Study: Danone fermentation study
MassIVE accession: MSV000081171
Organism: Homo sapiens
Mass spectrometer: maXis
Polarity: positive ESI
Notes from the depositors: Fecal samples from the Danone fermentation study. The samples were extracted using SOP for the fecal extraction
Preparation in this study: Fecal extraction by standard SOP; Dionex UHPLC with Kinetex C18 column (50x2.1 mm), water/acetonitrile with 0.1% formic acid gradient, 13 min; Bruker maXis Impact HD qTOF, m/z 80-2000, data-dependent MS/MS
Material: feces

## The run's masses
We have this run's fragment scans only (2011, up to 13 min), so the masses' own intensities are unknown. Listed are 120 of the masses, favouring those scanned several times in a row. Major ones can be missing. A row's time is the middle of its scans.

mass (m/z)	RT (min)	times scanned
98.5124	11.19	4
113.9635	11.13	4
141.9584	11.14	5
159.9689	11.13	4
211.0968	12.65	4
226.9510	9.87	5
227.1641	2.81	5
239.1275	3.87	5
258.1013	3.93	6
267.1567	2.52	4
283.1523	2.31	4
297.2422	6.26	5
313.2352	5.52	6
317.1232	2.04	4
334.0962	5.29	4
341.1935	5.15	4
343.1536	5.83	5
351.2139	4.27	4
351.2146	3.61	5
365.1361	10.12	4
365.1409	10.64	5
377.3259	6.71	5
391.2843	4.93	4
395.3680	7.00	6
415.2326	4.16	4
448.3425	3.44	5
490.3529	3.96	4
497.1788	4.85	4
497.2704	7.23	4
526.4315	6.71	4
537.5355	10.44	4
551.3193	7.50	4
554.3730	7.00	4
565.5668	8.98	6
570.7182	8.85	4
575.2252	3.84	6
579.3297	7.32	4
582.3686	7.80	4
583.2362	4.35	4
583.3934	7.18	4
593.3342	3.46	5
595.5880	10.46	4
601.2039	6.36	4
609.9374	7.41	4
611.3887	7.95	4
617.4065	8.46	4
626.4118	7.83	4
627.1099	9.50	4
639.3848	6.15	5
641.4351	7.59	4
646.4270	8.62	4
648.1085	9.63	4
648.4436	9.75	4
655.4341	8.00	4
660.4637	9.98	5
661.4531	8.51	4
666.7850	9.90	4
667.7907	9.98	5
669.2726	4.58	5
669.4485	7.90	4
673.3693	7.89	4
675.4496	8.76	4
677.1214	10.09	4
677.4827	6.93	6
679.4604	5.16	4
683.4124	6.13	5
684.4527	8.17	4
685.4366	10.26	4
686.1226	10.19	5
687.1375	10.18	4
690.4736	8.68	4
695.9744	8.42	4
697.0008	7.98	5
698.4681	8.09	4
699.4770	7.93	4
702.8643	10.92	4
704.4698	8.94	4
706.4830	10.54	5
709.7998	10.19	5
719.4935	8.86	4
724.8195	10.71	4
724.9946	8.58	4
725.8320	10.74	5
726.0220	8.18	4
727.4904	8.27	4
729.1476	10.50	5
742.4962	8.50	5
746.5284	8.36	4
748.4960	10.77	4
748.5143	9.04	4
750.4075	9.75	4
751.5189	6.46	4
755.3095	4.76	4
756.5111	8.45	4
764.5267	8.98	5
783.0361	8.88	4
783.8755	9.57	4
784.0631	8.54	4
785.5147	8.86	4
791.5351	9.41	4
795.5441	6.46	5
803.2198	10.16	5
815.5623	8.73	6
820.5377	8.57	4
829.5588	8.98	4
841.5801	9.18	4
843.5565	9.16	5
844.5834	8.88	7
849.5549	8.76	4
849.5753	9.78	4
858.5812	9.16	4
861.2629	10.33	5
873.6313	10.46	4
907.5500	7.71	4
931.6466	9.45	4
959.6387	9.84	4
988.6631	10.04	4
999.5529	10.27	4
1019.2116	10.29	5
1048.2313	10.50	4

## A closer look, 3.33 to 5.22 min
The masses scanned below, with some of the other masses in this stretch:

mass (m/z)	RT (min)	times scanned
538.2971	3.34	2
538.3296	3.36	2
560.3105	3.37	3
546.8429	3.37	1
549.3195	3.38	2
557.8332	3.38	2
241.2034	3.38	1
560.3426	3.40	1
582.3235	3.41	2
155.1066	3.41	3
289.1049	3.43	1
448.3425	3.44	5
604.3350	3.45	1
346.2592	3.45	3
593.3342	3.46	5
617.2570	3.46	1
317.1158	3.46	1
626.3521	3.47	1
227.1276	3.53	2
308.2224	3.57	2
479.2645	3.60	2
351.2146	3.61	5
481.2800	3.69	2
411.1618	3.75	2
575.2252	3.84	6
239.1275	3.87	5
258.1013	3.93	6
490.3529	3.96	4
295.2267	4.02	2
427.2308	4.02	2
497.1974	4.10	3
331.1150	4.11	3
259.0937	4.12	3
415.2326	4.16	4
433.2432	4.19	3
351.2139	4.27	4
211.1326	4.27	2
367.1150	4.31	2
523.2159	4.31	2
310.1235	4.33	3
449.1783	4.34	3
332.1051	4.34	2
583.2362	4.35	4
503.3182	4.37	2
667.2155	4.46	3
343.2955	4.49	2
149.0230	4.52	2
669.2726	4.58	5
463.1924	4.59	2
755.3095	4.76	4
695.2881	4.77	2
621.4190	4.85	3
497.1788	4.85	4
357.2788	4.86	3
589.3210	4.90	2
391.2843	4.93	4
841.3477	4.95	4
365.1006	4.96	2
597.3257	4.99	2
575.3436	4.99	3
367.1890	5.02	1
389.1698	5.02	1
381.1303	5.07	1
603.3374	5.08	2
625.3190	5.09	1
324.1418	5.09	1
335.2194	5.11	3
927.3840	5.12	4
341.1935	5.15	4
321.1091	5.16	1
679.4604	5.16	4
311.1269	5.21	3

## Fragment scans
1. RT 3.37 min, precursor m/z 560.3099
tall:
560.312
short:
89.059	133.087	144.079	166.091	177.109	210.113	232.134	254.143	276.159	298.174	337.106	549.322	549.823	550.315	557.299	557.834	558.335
By mass alone: 89.059 C4H9O2+. Formula: undetermined. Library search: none.

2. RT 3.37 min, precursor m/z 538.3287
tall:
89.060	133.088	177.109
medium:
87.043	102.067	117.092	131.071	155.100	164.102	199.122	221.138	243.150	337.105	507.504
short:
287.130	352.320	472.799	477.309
By mass alone: 117.092 C6H13O2+, 89.060 C4H9O2+, 87.043 C4H7O2+. Formula: undetermined. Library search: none.

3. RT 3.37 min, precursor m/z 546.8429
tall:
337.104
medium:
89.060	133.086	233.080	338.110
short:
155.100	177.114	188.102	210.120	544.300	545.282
By mass alone: 133.086 C6H13O3+, 89.060 C4H9O2+. Formula: undetermined. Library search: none.

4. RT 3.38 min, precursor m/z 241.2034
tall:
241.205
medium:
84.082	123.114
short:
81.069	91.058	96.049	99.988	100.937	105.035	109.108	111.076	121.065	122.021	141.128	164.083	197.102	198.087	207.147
Formula: undetermined. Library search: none.

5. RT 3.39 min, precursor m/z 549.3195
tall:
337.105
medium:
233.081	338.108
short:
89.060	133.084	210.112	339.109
By mass alone: 89.060 C4H9O2+. Ranked ion formulas (unconfirmed): C26H49N2O8S+, score 0.09. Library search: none.

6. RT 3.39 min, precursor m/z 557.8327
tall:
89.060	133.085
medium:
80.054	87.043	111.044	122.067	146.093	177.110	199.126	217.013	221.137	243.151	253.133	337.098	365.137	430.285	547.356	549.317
By mass alone: 89.060 C4H9O2+, 87.043 C4H7O2+. Formula: undetermined. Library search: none.

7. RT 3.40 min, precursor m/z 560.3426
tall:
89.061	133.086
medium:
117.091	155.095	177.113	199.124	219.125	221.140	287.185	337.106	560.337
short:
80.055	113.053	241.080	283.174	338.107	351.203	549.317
Best ion formula, uncertain: C28H50NO10+. This scan alone may not settle the call.

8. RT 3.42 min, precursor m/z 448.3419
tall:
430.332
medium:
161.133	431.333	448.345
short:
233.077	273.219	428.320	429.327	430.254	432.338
Composition C27H46NO4+; not identified further. (p = 0.98). Class: Steroids and steroid derivatives. This scan alone may not settle the call.
Peak assignments:
  448.345: C27H46NO4+ (precursor)
  430.332: C27H44NO3+
  161.133: C12H17+

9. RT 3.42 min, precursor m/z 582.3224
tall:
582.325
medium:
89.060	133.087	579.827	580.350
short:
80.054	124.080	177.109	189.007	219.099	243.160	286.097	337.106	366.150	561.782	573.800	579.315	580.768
Best ion formula, uncertain: C28H49NNaO10+. This ion alone may not settle the call.

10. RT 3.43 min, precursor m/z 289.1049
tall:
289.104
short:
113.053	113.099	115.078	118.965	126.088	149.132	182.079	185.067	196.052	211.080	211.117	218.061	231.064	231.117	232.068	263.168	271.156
Best ion formula, uncertain: C14H18NaO5+. This scan alone may not settle the call.

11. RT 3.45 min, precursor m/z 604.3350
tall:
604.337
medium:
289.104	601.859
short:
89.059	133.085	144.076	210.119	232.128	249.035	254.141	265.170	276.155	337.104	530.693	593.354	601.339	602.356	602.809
By mass alone: 144.076 C5H10N3O2+, 89.059 C4H9O2+. Formula: undetermined. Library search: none.

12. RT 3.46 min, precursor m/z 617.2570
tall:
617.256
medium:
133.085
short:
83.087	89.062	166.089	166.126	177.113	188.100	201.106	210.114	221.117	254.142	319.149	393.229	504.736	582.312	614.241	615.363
Best ion formula, uncertain: C30H42NaO12+. This scan alone may not settle the call.

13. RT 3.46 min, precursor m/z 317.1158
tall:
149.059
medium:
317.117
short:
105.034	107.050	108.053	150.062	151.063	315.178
Likely formula C15H21ClO5 ([M+H]+, ion C15H22ClO5+). This scan alone may not settle the call. (p = 0.79).
Chance of each structure for C15H21ClO5 [M+H]+:
  2-[2-[2-(2-chloroethoxy)ethoxy]ethoxy]ethyl benzoate, O=C(OCCOCCOCCOCCCl)c1ccccc1 (in silico): 0.10
  none of these: 0.90
Peak assignments:
  317.117: C15H22ClO5+ (precursor)
  149.059: C9H9O2+
  107.050: C7H7O+
  105.034: C7H5O+

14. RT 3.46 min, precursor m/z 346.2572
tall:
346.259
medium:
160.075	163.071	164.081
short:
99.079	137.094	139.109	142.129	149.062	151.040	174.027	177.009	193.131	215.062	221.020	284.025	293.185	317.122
Best ion formula, uncertain: C18H36NO5+. This scan alone may not settle the call.

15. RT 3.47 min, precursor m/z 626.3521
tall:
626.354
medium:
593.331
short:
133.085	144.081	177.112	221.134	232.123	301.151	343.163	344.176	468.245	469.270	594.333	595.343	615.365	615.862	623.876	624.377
Best ion formula, uncertain: C30H53NNaO11+. This ion alone may not settle the call.

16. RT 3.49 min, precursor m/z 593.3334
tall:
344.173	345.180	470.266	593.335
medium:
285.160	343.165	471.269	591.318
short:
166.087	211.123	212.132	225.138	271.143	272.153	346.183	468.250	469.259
Likely formula C33H44N4O6 ([M+H]+, ion C33H45N4O6+). (p = 0.84). Class: Tetrapyrroles and derivatives.
Chance of each structure for C33H44N4O6 [M+H]+:
  CCC1=C(C)C(=O)NC1CC1=NC(=Cc2[nH]c(CC3NC(=O)C(CC)C3C)c(C)c2CCC(=O)O)C(CCC(=O)O)=C1C (in silico): 0.12
  CCC=C(C)C(Cc1[nH]c(C=C2N=C(CC3NC(=O)C(C)=C3CC)C(C)=C2CCC(=O)O)c(CCC(=O)O)c1C)NC=O: 0.04
  none of these: 0.84
Peak assignments:
  593.335: C33H45N4O6+ (precursor)
  469.259: C28H37O6+
  345.180: C19H25N2O4+
  344.173: C19H24N2O4+•
  343.165: C19H23N2O4+
  285.160: C17H21N2O2+
  271.143: C16H19N2O2+
  225.138: C15H17N2+
  211.123: C14H15N2+
  166.087: C9H12NO2+

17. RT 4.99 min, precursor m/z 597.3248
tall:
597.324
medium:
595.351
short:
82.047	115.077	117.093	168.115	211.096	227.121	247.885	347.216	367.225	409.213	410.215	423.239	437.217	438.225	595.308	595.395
Composition C29H50NaO11+; not identified further. This scan alone may not settle the call.

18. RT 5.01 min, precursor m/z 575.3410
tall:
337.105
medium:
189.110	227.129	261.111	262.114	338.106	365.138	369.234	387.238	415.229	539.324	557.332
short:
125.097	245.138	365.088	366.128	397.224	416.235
Best ion formula, uncertain: C29H51O11+. This scan alone may not settle the call.

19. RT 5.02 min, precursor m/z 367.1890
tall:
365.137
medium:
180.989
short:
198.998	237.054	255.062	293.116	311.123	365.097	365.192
Best ion formula, uncertain: C16H32O7P+. This scan alone may not settle the call. Some main peaks are unassigned, so the spectrum may be mixed.

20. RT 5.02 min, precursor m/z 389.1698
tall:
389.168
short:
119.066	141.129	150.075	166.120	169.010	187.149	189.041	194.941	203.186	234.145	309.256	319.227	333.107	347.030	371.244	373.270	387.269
Best ion formula, uncertain: C16H31NaO7P+. This ion alone may not settle the call.

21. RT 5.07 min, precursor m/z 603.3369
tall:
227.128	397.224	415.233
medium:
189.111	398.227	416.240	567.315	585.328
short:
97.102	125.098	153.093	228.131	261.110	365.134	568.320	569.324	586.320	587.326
Best ion formula, uncertain: C30H51O12+.
Peak assignments:
  585.328: C30H49O11+
  567.315: C30H47O10+
  416.240: C21H36O8+•
  415.233: C21H35O8+
  397.224: C21H33O7+
  227.128: C12H19O4+
  189.111: C9H17O4+

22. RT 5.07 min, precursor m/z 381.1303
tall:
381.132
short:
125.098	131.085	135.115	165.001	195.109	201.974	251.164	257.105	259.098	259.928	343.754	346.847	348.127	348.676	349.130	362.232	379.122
Best ion formula, uncertain: C20H22NaO6+.

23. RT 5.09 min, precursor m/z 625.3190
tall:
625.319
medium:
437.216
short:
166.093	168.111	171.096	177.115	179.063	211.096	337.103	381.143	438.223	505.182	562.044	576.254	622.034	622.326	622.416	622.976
Best ion formula, uncertain: C30H50NaO12+. This scan alone may not settle the call.

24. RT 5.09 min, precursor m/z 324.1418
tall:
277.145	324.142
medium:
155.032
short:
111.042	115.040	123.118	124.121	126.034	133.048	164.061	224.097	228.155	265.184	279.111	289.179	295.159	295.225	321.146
Composition C14H23NNaO6+; not identified further. This scan alone may not settle the call.

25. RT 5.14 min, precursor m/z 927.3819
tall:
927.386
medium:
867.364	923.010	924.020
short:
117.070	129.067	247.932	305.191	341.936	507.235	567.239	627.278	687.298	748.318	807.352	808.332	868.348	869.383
Precursor loses C2H4O2 to 867.364. By mass alone: 117.070 C9H9+. Formula: undetermined. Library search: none.

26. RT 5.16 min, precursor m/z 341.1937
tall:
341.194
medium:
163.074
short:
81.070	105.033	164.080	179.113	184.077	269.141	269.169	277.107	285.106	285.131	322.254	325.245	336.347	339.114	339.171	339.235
Best ion formula, uncertain: C18H29O6+. This scan alone may not settle the call.

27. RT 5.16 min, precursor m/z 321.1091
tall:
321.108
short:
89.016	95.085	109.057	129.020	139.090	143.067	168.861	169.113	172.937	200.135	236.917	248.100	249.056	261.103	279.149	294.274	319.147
Best ion formula, uncertain: C18H18NaO4+. This scan alone may not settle the call.

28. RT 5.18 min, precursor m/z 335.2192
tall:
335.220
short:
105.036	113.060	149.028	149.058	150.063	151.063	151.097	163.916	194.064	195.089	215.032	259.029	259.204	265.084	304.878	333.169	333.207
Best ion formula, uncertain: C18H32NaO4+. This scan alone may not settle the call.

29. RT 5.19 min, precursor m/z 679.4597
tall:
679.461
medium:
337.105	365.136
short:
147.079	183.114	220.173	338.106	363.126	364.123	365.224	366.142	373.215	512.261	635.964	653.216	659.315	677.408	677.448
Best ion formula, uncertain: C33H68NaO12+. This ion alone may not settle the call.

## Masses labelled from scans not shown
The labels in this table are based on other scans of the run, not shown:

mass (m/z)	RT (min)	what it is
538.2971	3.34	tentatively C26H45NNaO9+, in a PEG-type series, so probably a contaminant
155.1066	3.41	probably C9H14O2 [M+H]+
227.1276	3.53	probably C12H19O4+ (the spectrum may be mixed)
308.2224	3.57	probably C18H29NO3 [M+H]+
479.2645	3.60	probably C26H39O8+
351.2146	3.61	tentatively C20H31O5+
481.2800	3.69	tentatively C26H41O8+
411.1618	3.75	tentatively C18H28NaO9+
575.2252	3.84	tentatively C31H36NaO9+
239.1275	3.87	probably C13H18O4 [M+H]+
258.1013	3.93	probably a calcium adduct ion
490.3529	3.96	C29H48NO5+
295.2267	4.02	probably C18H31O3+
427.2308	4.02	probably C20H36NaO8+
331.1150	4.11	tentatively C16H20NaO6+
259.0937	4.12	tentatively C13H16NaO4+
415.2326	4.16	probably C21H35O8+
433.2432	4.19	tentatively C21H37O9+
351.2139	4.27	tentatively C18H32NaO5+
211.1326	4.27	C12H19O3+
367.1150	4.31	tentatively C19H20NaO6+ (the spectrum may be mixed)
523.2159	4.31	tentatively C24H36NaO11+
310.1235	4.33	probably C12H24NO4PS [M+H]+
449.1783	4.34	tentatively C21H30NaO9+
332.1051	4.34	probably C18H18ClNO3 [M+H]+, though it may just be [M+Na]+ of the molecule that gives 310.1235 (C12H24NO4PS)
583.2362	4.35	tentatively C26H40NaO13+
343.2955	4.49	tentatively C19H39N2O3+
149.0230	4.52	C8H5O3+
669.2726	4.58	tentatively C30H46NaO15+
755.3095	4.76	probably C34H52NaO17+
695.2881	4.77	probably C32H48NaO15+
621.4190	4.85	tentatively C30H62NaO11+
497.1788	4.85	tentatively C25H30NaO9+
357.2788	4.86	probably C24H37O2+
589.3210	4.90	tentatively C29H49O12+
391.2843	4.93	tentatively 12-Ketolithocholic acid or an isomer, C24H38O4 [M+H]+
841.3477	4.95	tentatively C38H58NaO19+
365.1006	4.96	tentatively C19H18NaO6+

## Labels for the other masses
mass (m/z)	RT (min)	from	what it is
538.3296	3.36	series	likely an ethoxylated polymer, in a series 44.026 Da apart in neutral mass
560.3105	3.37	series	likely an ethoxylated polymer, in a series 44.026 Da apart in neutral mass
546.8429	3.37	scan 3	not assigned
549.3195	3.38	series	likely an ethoxylated polymer, in a series 44.026 Da apart in neutral mass
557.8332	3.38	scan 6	not assigned
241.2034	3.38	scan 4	not assigned
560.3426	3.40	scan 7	tentatively C28H50NO10+, in a PEG-type series, so probably a contaminant
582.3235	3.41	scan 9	tentatively C28H49NNaO10+, in a PEG-type series, so probably a contaminant
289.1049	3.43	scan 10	tentatively C14H18NaO5+
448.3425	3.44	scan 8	probably C27H46NO4+
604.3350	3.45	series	likely an ethoxylated polymer, in a series 44.026 Da apart in neutral mass
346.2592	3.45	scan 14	tentatively C18H36NO5+
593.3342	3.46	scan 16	probably C33H44N4O6 [M+H]+
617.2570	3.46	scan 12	tentatively C30H42NaO12+
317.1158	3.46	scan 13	probably C15H21ClO5 [M+H]+
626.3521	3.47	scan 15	tentatively C30H53NNaO11+, in a PEG-type series, so probably a contaminant
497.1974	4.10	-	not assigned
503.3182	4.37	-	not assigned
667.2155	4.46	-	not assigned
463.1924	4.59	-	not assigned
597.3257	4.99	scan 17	probably C29H50NaO11+
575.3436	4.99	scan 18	tentatively C29H51O11+
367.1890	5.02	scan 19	tentatively C16H32O7P+ (the spectrum may be mixed)
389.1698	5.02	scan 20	tentatively C16H31NaO7P+
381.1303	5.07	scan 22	tentatively C20H22NaO6+
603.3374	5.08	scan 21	tentatively C30H51O12+
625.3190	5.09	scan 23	tentatively C30H50NaO12+
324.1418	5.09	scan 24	probably C14H23NNaO6+
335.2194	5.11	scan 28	tentatively C18H32NaO4+
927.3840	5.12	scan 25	not assigned
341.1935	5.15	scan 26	tentatively C18H29O6+
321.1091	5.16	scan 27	tentatively C18H18NaO4+
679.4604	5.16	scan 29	tentatively C33H68NaO12+
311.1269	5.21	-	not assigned